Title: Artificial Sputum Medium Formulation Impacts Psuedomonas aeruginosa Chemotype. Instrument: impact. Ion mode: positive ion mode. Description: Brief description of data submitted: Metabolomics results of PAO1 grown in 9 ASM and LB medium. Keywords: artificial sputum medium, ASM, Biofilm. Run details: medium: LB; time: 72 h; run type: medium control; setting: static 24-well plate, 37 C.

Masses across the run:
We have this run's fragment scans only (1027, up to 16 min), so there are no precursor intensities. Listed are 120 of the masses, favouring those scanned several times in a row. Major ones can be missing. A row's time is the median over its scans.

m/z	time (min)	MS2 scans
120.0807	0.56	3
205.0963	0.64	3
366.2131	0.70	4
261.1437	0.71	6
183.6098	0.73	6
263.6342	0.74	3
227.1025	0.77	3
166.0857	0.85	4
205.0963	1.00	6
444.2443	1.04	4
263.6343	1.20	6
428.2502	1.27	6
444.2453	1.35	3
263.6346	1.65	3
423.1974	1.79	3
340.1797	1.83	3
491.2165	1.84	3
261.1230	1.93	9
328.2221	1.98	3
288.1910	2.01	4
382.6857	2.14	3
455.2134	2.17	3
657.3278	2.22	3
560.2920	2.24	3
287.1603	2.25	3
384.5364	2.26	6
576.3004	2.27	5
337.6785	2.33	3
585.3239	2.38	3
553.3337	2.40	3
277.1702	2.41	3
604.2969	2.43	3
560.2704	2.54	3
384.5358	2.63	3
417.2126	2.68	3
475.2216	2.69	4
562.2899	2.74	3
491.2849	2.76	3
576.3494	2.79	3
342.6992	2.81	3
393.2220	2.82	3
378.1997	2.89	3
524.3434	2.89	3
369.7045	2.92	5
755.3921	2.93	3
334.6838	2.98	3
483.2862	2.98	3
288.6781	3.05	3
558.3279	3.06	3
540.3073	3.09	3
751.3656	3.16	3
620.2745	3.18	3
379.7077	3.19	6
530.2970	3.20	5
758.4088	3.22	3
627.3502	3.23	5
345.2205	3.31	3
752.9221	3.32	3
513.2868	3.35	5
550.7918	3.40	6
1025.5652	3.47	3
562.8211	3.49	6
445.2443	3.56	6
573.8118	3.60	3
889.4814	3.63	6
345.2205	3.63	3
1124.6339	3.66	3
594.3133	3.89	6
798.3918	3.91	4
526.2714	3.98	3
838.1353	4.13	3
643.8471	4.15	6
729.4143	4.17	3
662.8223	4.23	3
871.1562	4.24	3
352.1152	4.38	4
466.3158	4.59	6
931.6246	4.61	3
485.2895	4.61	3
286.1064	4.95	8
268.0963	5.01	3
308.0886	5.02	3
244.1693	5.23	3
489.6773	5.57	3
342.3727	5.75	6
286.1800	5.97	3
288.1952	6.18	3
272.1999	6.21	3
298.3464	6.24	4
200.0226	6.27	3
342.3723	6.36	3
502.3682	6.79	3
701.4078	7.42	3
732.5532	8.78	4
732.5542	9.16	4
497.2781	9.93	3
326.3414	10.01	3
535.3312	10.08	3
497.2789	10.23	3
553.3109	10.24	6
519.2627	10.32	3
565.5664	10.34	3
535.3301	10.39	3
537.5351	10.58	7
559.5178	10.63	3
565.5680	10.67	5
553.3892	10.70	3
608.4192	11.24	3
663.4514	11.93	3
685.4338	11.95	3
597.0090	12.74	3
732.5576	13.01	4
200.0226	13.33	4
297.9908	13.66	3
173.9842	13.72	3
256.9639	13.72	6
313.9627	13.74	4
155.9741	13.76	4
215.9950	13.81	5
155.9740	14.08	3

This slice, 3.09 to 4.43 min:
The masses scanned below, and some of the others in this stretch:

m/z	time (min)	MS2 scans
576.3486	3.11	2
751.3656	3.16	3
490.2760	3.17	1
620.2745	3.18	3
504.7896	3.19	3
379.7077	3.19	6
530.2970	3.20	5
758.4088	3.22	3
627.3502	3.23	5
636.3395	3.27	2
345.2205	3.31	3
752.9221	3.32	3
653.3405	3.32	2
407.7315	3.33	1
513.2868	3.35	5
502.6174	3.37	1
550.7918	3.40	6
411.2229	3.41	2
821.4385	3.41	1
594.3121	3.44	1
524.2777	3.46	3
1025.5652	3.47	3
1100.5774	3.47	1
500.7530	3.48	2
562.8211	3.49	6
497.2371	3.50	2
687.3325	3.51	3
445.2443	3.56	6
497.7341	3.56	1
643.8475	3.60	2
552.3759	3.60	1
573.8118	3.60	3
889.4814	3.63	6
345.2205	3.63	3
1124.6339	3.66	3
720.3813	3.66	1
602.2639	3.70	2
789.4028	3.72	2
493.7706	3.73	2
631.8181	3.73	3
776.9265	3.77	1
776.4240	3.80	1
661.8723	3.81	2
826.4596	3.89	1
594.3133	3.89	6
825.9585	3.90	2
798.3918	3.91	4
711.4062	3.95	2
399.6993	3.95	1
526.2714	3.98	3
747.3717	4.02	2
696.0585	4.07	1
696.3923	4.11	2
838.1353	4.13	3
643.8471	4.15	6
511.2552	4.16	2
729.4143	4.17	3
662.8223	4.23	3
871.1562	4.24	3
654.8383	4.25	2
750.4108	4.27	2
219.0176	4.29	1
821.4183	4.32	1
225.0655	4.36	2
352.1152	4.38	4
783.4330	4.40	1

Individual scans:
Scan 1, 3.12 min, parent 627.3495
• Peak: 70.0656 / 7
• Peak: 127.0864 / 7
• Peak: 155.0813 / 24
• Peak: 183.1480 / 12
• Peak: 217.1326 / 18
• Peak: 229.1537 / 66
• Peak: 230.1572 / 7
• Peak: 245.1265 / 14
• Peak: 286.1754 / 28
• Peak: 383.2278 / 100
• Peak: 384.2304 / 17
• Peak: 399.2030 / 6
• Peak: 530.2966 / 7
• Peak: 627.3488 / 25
Likely Isoleucine, L-prolyl-phenylalanyl-prolylglycyl-prolyl-, CCC(C)C(NC(=O)C1CCCN1C(=O)CNC(=O)C1CCCN1C(=O)C(Cc1ccccc1)NC(=O)C1CCCN1)C(=O)O or a close isomer (C32H46N6O7, [M+H]+).
Annotated peaks:
- m/z 627.3488 C32H47N6O7+ precursor
- m/z 530.2966 C27H40N5O6+ (C5H7NO lost)
- m/z 399.2030 C21H27N4O4+
- m/z 286.1754 C13H24N3O4+
- m/z 229.1537 C11H21N2O3+
- m/z 217.1326 C13H17N2O+
- m/z 155.0813 C7H11N2O2+
- m/z 127.0864 C6H11N2O+
- m/z 70.0656 C4H8N+

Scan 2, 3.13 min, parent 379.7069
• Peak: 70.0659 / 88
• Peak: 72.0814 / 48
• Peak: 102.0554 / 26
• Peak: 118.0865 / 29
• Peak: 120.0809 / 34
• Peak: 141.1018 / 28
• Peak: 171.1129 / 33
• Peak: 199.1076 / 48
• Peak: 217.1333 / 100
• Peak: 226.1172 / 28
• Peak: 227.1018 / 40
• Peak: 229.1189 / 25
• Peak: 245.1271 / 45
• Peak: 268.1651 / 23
Low-mass fragments fit 120.0809 C8H10N+, 118.0865 C5H12NO2+, 102.0554 C4H8NO2+, 72.0814 C4H10N+, 70.0659 C4H8N+. No confident formula. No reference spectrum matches.

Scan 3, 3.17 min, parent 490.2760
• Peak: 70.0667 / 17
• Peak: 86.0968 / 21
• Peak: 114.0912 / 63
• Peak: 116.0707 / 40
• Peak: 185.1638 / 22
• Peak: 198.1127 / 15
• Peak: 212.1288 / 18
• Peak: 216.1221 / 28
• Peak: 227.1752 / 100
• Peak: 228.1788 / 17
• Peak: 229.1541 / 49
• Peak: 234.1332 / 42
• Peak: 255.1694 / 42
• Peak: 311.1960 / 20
Likely formula C22H39N3O9 ([M+H]+, ion C22H40N3O9+).
Ranked candidates for C22H39N3O9 [M+H]+:
- 7% CC(C)CC(NC(=O)C(NCC(=O)C(O)C(O)C(O)CO)C(C)C)C(=O)N1CCCC1C(=O)O (in silico)
- 4% CCC(C)C(NC(=O)C(NCC(=O)C(O)C(O)C(O)CO)C(C)C)C(=O)N1CCCC1C(=O)O (in silico)
- 89% something else
Annotated peaks:
- m/z 311.1960 C16H27N2O4+
- m/z 255.1694 C13H23N2O3+
- m/z 234.1332 C10H20NO5+
- m/z 229.1541 C11H21N2O3+
- m/z 227.1752 C12H23N2O2+
- m/z 216.1221 C10H18NO4+
- m/z 212.1288 C11H18NO3+
- m/z 198.1127 C10H16NO3+
- m/z 185.1638 C10H21N2O+
- m/z 116.0707 C5H10NO2+
- m/z 114.0912 C6H12NO+
- m/z 86.0968 C5H12N+

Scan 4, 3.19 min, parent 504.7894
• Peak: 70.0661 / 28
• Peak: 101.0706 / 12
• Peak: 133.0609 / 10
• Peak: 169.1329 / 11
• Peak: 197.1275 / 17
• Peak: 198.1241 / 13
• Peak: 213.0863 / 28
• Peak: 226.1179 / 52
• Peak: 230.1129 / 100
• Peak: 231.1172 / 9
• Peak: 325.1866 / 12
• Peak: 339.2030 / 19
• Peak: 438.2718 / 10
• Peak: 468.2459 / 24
Low-mass fragments fit 101.0706 C4H9N2O+, 70.0661 C4H8N+. No confident formula. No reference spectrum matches.

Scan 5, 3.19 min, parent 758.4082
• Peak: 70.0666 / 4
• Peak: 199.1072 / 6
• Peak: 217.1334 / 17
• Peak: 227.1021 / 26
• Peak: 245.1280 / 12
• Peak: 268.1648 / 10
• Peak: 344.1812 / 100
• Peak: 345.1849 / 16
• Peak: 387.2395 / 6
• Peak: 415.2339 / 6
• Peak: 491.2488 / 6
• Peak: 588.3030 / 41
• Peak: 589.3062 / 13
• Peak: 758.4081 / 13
Likely formula C37H55N7O10 ([M+H]+, ion C37H56N7O10+).
Ranked candidates for C37H55N7O10 [M+H]+:
- 22% CC(NC(=O)C(N)C(C)C)C(=O)N1CCCC1C(=O)NC(Cc1ccccc1)C(=O)N1CCCC1C(=O)NC(CCC(=O)O)C(=O)NC(C(=O)O)C(C)C (in silico)
- 78% something else
Annotated peaks:
- m/z 758.4081 C37H56N7O10+ precursor
- m/z 268.1648 C13H22N3O3+
- m/z 245.1280 C14H17N2O2+
- m/z 217.1334 C13H17N2O+
- m/z 199.1072 C9H15N2O3+

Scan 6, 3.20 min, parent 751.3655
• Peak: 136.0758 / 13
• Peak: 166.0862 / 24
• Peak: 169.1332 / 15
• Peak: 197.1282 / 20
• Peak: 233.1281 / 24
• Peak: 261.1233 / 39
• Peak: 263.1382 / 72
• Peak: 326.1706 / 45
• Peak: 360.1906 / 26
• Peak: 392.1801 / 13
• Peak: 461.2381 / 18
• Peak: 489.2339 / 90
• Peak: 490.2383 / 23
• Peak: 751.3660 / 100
Likely CC(C)C(NC(=O)C1CCCN1C(=O)C(N)Cc1ccc(O)cc1)C(=O)NC(CCC(=O)O)C(=O)N1CCCC1C(=O)NC(Cc1ccccc1)C(=O)O or a close isomer (C38H50N6O10, [M+H]+).
Annotated peaks:
- m/z 751.3660 C38H51N6O10+ precursor
- m/z 326.1706 C15H24N3O5+
- m/z 263.1382 C14H19N2O3+
- m/z 261.1233 C14H17N2O3+
- m/z 233.1281 C13H17N2O2+
- m/z 197.1282 C10H17N2O2+
- m/z 169.1332 C9H17N2O+
- m/z 166.0862 C9H12NO2+
- m/z 136.0758 C8H10NO+

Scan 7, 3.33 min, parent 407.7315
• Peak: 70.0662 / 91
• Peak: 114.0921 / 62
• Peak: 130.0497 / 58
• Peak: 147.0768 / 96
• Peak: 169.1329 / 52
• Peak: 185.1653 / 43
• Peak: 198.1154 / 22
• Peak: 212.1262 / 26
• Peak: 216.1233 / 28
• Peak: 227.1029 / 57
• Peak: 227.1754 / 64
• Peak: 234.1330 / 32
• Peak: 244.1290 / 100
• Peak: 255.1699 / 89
Low-mass fragments fit 130.0497 C5H8NO3+, 114.0921 C6H12NO+, 70.0662 C4H8N+. No confident formula. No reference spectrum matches.

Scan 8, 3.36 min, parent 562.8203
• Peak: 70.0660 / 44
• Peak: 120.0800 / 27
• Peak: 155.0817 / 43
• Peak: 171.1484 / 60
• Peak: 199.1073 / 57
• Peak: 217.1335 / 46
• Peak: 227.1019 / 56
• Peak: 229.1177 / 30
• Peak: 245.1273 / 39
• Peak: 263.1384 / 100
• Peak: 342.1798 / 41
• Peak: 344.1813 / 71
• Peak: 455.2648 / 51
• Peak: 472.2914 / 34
Low-mass fragments fit 70.0660 C4H8N+. No confident formula. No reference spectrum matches.

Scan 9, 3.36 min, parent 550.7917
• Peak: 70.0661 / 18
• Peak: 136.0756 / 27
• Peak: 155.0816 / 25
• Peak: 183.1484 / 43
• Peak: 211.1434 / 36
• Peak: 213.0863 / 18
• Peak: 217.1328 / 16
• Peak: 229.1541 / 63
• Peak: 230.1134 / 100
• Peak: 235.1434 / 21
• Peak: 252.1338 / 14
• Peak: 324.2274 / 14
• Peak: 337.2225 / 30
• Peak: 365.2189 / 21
Low-mass fragments fit 70.0661 C4H8N+. No confident formula. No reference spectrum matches.

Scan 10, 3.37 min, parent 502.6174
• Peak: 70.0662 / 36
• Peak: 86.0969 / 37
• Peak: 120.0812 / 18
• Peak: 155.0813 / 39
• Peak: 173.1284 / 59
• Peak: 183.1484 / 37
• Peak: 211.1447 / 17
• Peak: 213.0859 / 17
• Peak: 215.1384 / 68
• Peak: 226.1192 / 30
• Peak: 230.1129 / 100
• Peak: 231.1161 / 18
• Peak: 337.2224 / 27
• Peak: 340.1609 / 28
Low-mass fragments fit 120.0812 C8H10N+, 86.0969 C5H12N+, 70.0662 C4H8N+. No confident formula. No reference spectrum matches.

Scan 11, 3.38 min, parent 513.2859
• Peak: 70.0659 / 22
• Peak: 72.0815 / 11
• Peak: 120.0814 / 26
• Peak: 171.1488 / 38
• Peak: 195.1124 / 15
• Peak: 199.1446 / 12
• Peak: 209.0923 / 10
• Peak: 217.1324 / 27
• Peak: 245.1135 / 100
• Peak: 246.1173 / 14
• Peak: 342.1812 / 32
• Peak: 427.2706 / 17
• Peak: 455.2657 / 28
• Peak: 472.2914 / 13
Low-mass fragments fit 120.0814 C8H10N+, 72.0815 C4H10N+, 70.0659 C4H8N+. No confident formula. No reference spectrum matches.

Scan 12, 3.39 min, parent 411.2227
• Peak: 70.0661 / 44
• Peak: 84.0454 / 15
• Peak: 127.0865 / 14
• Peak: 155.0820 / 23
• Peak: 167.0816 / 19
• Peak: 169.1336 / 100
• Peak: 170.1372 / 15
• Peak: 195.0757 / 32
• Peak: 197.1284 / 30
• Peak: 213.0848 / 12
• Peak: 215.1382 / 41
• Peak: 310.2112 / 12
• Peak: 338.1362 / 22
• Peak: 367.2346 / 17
Precursor loses CO2 to 367.2346. Low-mass fragments fit 84.0454 C4H6NO+, 70.0661 C4H8N+. Ranked ion formulas (unconfirmed): C19H31N4O6+ 0.11. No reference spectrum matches.

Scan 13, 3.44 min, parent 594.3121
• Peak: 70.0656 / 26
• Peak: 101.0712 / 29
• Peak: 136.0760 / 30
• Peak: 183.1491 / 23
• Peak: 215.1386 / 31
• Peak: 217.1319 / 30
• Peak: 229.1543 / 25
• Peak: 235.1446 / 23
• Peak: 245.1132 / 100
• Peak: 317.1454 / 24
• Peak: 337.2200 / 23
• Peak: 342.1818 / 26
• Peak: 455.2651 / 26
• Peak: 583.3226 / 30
Low-mass fragments fit 101.0712 C4H9N2O+, 70.0656 C4H8N+. No confident formula. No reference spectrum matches.

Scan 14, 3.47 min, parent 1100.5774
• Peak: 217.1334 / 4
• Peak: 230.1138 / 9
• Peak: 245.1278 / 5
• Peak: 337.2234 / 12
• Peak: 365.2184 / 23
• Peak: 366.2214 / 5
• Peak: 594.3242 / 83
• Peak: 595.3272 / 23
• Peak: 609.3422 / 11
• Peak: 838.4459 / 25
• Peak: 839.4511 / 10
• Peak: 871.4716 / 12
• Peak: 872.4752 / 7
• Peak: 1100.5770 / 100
Composition C55H78N11O13+; not identified further.

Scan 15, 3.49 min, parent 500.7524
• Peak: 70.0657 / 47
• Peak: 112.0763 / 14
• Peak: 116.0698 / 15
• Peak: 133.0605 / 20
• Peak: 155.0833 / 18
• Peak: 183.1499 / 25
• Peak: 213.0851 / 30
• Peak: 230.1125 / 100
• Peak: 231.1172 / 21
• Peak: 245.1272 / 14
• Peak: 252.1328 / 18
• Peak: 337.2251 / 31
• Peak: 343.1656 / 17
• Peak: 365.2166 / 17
Low-mass fragments fit 116.0698 C5H10NO2+, 70.0657 C4H8N+. No confident formula. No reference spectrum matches.

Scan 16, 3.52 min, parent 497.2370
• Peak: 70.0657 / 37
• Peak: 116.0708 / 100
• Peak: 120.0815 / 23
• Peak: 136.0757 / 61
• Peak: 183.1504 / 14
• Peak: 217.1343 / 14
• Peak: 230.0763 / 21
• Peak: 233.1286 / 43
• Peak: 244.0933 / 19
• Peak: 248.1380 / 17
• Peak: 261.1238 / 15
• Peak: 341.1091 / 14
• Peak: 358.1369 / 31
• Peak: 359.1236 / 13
Low-mass fragments fit 120.0815 C8H10N+, 116.0708 C5H10NO2+, 70.0657 C4H8N+. No confident formula. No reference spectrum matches.

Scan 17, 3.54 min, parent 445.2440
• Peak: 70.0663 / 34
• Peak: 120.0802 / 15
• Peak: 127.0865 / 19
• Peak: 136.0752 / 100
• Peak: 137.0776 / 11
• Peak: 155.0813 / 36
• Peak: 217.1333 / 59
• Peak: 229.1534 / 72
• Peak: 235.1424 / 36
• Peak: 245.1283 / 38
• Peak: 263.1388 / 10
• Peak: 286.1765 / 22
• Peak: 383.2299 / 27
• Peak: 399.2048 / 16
Precursor loses C2H6O to 399.2048. Low-mass fragments fit 70.0663 C4H8N+. Ranked ion formulas (unconfirmed): C23H33N4O5+ 0.13. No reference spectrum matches.

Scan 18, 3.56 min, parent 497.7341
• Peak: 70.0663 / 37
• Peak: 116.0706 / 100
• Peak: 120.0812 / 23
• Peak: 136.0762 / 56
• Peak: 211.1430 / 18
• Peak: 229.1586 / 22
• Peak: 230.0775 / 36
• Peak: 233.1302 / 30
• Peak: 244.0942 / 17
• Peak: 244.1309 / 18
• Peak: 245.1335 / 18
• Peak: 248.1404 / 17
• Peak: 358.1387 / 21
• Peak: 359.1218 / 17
Low-mass fragments fit 120.0812 C8H10N+, 116.0706 C5H10NO2+, 70.0663 C4H8N+. No confident formula. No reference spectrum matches.

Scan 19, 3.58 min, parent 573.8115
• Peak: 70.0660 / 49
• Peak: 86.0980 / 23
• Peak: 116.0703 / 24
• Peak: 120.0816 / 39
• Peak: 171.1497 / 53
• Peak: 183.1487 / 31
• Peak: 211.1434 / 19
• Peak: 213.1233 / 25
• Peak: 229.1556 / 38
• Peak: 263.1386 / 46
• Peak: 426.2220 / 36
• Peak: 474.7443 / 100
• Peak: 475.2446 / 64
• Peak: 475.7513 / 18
Low-mass fragments fit 120.0816 C8H10N+, 116.0703 C5H10NO2+, 70.0660 C4H8N+. No confident formula. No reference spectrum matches.

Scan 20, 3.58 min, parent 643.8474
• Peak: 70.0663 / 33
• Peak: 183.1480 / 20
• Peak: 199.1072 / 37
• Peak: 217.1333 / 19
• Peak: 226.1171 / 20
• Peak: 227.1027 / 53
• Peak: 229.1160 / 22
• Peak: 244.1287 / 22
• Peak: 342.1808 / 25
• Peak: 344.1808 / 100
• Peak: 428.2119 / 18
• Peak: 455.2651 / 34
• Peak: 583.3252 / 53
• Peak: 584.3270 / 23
Low-mass fragments fit 70.0663 C4H8N+. No confident formula. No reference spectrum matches.

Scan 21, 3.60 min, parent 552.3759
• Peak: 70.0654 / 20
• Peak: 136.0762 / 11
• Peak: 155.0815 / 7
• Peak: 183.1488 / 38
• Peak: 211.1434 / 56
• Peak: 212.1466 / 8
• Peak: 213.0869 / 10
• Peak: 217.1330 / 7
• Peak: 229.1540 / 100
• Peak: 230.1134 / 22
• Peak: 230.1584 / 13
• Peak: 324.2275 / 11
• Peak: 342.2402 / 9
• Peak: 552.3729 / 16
Likely formula C28H49N5O6 ([M+H]+, ion C28H50N5O6+).
Ranked candidates for C28H49N5O6 [M+H]+:
- 11% CC(C)CC(N)C(=O)N1CCCC1C(=O)NC(CC(C)C)C(=O)N1CCCC1C(=O)NC(CC(C)C)C(=O)O
- 4% CCC(C)C(N)C(=O)N1CCCC1C(=O)NC(C(=O)N1CCCC1C(=O)NC(C(=O)O)C(C)CC)C(C)CC (in silico)
- 85% something else
Annotated peaks:
- m/z 552.3729 C28H50N5O6+ precursor
- m/z 324.2275 C17H30N3O3+
- m/z 230.1134 C9H16N3O4+
- m/z 229.1540 C11H21N2O3+
- m/z 217.1330 C13H17N2O+
- m/z 213.0869 C9H13N2O4+
- m/z 211.1434 C11H19N2O2+
- m/z 183.1488 C10H19N2O+
- m/z 155.0815 C7H11N2O2+
- m/z 136.0762 C8H10NO+
- m/z 70.0654 C4H8N+

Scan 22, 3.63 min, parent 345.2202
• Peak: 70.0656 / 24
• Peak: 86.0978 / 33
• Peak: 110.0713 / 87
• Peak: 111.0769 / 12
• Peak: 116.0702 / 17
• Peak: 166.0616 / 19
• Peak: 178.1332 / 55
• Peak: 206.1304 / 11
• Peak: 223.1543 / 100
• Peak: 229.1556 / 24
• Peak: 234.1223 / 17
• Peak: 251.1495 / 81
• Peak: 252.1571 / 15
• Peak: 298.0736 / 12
Likely magnesium adduct ion: MgC13H34N2O5Na+.

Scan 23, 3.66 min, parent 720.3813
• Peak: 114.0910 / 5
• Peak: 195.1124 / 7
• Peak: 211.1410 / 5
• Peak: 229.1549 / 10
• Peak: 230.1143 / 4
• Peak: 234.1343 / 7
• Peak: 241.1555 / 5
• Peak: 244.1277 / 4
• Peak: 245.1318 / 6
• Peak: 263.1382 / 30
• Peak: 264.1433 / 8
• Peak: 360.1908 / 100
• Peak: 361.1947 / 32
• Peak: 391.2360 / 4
Tentative composition C35H54N5O11+.
Annotated peaks:
- m/z 360.1908 C19H26N3O4+
- m/z 263.1382 C14H19N2O3+
- m/z 245.1318 C19H17+
- m/z 241.1555 C12H21N2O3+
- m/z 230.1143 C9H16N3O4+
- m/z 229.1549 C11H21N2O3+
- m/z 211.1410 C6H19N4O4+
- m/z 195.1124 C10H15N2O2+
- m/z 114.0910 C6H12NO+

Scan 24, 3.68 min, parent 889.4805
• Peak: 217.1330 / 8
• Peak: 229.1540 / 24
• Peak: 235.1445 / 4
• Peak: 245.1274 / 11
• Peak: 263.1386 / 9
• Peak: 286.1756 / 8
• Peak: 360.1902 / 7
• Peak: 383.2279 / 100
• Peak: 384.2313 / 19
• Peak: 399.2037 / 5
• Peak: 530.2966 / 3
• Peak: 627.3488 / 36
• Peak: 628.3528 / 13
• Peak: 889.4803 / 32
Tentatively CCC(C)C(NC(=O)C1CCCN1C(=O)CNC(=O)C1CCCN1C(=O)C(Cc1ccccc1)NC(=O)C1CCCN1C(=O)C(Cc1ccc(O)cc1)NC(=O)C(N)C(C)C)C(=O)O or a related isomer (C46H64N8O10, [M+H]+). Likely class: Carboxylic acids and derivatives.
Ranked candidates for C46H64N8O10 [M+H]+:
- 38% CCC(C)C(NC(=O)C1CCCN1C(=O)CNC(=O)C1CCCN1C(=O)C(Cc1ccccc1)NC(=O)C1CCCN1C(=O)C(Cc1ccc(O)cc1)NC(=O)C(N)C(C)C)C(=O)O
- 62% something else
Annotated peaks:
- m/z 889.4803 C46H65N8O10+ precursor
- m/z 263.1386 C14H19N2O3+
- m/z 235.1445 C13H19N2O2+
- m/z 229.1540 C11H21N2O3+
- m/z 217.1330 C13H17N2O+

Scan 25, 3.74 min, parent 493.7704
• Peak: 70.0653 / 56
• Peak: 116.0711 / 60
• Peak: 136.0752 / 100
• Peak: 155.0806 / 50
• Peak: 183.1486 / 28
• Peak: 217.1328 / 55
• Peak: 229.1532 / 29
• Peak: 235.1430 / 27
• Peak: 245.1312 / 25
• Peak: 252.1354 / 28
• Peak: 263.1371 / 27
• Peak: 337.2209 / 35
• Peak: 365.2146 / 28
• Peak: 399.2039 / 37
Low-mass fragments fit 116.0711 C5H10NO2+, 70.0653 C4H8N+. No confident formula. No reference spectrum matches.

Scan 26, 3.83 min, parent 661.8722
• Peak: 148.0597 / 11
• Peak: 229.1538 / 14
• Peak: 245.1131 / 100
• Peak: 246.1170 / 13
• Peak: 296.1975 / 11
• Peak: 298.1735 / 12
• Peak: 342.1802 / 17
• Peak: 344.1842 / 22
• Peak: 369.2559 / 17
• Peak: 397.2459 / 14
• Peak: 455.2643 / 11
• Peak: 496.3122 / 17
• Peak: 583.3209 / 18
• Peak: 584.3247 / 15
No confident formula. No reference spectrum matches.

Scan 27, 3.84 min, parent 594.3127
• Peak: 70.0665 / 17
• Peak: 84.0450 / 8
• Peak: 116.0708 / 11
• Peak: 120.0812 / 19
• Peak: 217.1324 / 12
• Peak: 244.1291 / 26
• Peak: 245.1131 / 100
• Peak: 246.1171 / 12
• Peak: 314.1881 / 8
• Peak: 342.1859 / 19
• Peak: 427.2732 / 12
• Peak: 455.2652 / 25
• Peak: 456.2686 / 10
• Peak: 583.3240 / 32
Low-mass fragments fit 120.0812 C8H10N+, 116.0708 C5H10NO2+, 84.0450 C4H6NO+. No confident formula. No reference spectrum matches.

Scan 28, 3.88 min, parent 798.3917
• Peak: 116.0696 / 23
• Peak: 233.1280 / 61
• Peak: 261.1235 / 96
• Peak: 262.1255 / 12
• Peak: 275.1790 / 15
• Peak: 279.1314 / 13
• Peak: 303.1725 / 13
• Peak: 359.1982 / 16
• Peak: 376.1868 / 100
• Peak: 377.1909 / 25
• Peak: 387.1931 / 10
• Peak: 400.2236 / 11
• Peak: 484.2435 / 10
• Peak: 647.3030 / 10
Likely formula C40H55N5O12 ([M+H]+, ion C40H56N5O12+).
Ranked candidates for C40H55N5O12 [M+H]+:
- 11% CC(C)CC(NC(=O)C(Cc1ccccc1)NCC(=O)C(O)C(O)C(O)CO)C(=O)N1CCCC1C(=O)NC(Cc1ccc(O)cc1)C(=O)N1CCCC1C(=O)O (in silico)
- 89% something else
Annotated peaks:
- m/z 400.2236 C22H30N3O4+
- m/z 376.1868 C19H26N3O5+
- m/z 275.1790 C21H23+
- m/z 261.1235 C14H17N2O3+
- m/z 233.1280 C13H17N2O2+
- m/z 116.0696 C5H10NO2+

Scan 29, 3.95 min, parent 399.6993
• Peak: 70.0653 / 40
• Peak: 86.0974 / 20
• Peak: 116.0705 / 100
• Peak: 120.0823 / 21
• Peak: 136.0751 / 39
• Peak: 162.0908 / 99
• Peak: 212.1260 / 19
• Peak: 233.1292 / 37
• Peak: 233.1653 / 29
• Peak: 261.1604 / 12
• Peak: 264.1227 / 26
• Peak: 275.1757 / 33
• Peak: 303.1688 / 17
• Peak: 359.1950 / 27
Low-mass fragments fit 116.0705 C5H10NO2+, 86.0974 C5H12N+, 70.0653 C4H8N+. No confident formula. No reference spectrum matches.

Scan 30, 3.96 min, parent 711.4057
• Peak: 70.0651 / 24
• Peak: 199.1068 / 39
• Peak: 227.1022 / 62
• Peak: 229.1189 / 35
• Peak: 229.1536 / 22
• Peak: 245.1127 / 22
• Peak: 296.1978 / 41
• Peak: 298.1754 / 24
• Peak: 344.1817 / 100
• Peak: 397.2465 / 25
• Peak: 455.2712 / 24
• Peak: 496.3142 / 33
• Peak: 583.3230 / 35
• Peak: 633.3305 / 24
Low-mass fragments fit 70.0651 C4H8N+. No confident formula. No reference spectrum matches.

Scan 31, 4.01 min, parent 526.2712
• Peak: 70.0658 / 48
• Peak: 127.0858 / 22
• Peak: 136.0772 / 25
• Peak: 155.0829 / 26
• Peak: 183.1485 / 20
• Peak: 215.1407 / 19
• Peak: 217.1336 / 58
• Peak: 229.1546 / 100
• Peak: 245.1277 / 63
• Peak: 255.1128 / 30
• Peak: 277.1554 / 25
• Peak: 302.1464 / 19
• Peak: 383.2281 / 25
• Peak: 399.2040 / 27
Low-mass fragments fit 70.0658 C4H8N+. No confident formula. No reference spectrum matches.

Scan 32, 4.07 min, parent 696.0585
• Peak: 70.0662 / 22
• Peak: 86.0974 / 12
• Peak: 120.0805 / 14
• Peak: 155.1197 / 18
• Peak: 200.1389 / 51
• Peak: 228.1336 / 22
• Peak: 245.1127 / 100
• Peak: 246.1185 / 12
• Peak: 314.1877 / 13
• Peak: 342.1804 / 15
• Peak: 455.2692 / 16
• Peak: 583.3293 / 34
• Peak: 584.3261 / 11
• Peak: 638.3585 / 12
Low-mass fragments fit 120.0805 C8H10N+, 86.0974 C5H12N+, 70.0662 C4H8N+. No confident formula. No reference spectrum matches.

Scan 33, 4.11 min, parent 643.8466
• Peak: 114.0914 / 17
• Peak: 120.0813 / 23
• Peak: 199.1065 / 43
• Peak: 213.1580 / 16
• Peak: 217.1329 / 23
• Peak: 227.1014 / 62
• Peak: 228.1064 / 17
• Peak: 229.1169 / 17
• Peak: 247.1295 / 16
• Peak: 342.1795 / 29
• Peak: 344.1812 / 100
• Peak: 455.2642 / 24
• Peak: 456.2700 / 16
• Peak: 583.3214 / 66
Low-mass fragments fit 120.0813 C8H10N+. No confident formula. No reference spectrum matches.

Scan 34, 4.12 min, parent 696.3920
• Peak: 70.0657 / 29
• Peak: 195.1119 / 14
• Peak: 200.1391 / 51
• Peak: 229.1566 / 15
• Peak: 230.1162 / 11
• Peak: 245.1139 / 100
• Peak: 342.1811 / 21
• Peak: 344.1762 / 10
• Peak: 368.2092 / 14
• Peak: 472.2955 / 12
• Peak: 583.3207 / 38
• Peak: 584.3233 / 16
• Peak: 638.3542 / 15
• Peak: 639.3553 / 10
Low-mass fragments fit 70.0657 C4H8N+. No confident formula. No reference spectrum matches.

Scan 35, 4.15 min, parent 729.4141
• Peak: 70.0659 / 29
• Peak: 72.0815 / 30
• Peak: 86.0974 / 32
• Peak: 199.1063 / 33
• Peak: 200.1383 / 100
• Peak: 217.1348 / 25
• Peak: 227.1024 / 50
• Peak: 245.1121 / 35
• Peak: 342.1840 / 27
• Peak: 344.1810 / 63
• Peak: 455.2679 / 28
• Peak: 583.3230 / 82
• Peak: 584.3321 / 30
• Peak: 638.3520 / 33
Precursor loses C3H9NO2 to 638.3520. Low-mass fragments fit 86.0974 C5H12N+, 72.0815 C4H10N+, 70.0659 C4H8N+. No confident formula. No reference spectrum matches.

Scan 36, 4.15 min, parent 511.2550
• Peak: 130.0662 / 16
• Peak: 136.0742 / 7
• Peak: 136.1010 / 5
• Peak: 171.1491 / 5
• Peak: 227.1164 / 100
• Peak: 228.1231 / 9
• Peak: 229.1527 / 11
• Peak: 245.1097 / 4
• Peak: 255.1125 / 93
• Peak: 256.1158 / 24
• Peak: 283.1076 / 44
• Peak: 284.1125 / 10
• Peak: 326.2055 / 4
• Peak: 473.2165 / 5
Tentative composition C27H35N4O6+.
Annotated peaks:
- m/z 326.2055 C16H28N3O4+
- m/z 283.1076 C16H15N2O3+
- m/z 255.1125 C15H15N2O2+
- m/z 229.1527 C11H21N2O3+
- m/z 228.1231 C11H18NO4+
- m/z 227.1164 C14H15N2O+
- m/z 171.1491 C9H19N2O+
- m/z 130.0662 C9H8N+

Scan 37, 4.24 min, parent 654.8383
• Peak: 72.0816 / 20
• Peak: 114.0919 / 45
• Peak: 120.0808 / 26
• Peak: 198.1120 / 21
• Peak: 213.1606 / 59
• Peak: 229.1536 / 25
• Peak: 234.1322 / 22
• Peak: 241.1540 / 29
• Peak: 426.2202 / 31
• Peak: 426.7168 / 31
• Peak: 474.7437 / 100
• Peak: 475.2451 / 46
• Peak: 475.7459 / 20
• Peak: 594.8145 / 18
Low-mass fragments fit 120.0808 C8H10N+, 72.0816 C4H10N+. No confident formula. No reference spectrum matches.

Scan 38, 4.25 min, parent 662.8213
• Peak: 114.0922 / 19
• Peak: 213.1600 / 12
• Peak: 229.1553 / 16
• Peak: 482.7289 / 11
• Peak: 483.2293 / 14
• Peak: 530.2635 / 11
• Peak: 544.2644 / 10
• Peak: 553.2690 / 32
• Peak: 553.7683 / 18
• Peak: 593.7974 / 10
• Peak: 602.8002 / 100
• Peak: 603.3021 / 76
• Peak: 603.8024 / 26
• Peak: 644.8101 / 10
Precursor loses H2O to 644.8101, C2H4O2 to 602.8002. Low-mass fragments fit 114.0922 C6H12NO+. No confident formula. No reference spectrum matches.

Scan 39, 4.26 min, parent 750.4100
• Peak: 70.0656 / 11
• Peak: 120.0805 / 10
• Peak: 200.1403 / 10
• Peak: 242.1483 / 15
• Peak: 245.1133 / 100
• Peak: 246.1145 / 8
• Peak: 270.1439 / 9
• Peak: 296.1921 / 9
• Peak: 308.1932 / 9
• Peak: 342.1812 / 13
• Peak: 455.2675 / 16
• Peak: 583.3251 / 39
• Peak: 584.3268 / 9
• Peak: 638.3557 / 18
Low-mass fragments fit 120.0805 C8H10N+, 70.0656 C4H8N+. No confident formula. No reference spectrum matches.

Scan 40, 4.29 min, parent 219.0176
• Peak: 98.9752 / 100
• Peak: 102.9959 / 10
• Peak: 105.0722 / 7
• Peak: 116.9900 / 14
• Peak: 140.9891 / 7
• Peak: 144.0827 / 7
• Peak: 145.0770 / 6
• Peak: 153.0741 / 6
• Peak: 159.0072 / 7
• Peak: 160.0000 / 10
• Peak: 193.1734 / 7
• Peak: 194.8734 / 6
Reads as inorganic or metal-containing ion. A better scan would help confirm this.

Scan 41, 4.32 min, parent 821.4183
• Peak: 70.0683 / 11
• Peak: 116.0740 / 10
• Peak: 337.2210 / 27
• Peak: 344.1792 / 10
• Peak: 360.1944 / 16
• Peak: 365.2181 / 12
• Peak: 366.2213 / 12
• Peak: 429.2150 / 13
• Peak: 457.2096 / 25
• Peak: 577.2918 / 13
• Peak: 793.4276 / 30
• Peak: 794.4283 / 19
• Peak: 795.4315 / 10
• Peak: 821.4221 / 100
Likely formula C41H56N8O10 ([M+H]+, ion C41H57N8O10+). A better scan would help confirm this.
Annotated peaks:
- m/z 821.4221 C41H57N8O10+ precursor
- m/z 793.4276 C40H57N8O9+ (CO lost)

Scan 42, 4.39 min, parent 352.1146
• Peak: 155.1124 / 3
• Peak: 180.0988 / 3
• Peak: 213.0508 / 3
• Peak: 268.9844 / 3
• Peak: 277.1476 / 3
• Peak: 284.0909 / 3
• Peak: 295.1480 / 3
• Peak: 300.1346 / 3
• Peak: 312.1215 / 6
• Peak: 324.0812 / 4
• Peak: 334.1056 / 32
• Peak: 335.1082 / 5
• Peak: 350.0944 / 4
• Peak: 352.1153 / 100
Composition C18H19NNaO5+; not identified further. A better scan would help confirm this.
Annotated peaks:
- m/z 352.1153 C18H19NNaO5+ precursor
- m/z 334.1056 C18H17NNaO4+ (H2O lost)
- m/z 213.0508 C11H10NaO3+

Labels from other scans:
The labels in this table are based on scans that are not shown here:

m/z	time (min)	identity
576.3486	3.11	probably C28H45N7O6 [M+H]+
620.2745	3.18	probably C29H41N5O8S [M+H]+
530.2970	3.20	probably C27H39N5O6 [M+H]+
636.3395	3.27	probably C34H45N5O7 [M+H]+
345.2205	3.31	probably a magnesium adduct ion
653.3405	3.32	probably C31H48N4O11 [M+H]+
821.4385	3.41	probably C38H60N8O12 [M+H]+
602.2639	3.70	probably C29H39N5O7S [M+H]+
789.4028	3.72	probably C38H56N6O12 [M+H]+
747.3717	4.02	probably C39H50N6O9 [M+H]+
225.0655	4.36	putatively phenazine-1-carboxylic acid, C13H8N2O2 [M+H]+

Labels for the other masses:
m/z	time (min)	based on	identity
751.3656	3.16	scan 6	likely CC(C)C(NC(=O)C1CCCN1C(=O)C(N)Cc1ccc(O)cc1)C(=O)NC(CCC(=O)O)C(=O)N1CCCC1C(=O)NC(Cc1ccccc1)C(=O)O or an isomer, C38H50N6O10 [M+H]+
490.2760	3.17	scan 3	probably C22H39N3O9 [M+H]+
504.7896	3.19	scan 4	unlabelled
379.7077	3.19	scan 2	unlabelled
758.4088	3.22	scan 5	probably C37H55N7O10 [M+H]+
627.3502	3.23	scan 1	likely Isoleucine, L-prolyl-phenylalanyl-prolylglycyl-prolyl- or an isomer, C32H46N6O7 [M+H]+
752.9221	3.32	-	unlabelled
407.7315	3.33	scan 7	unlabelled
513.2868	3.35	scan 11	unlabelled
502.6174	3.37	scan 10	unlabelled
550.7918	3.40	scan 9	unlabelled
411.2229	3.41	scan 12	unlabelled
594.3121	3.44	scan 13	unlabelled
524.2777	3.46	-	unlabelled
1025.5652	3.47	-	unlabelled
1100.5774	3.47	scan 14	probably C55H78N11O13+
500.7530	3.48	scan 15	unlabelled
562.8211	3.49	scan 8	unlabelled
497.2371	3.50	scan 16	unlabelled
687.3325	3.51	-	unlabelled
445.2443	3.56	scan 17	unlabelled
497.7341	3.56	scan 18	unlabelled
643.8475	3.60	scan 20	unlabelled
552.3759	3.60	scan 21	probably C28H49N5O6 [M+H]+
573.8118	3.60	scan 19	unlabelled
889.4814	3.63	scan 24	tentatively CCC(C)C(NC(=O)C1CCCN1C(=O)CNC(=O)C1CCCN1C(=O)C(Cc1ccccc1)NC(=O)C1CCCN1C(=O)C(Cc1ccc(O)cc1)NC(=O)C(N)C(C)C)C(=O)O or an isomer, C46H64N8O10 [M+H]+
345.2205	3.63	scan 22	probably a magnesium adduct ion
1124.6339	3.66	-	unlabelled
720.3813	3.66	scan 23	tentatively C35H54N5O11+
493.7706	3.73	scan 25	unlabelled
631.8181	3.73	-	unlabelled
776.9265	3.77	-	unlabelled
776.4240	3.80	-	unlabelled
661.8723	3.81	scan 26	unlabelled
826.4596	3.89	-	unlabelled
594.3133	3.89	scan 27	unlabelled
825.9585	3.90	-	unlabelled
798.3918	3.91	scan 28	probably C40H55N5O12 [M+H]+
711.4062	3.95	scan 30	unlabelled
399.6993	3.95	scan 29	unlabelled
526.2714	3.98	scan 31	unlabelled
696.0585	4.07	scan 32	unlabelled
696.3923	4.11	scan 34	unlabelled
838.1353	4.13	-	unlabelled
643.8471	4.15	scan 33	unlabelled
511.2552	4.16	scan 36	tentatively C27H35N4O6+
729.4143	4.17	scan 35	unlabelled
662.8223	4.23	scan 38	unlabelled
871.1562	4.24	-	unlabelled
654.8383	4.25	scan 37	unlabelled
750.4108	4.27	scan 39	unlabelled
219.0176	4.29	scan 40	probably an inorganic or metal-containing ion
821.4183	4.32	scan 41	probably C41H56N8O10 [M+H]+
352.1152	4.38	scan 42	probably C18H19NNaO5+
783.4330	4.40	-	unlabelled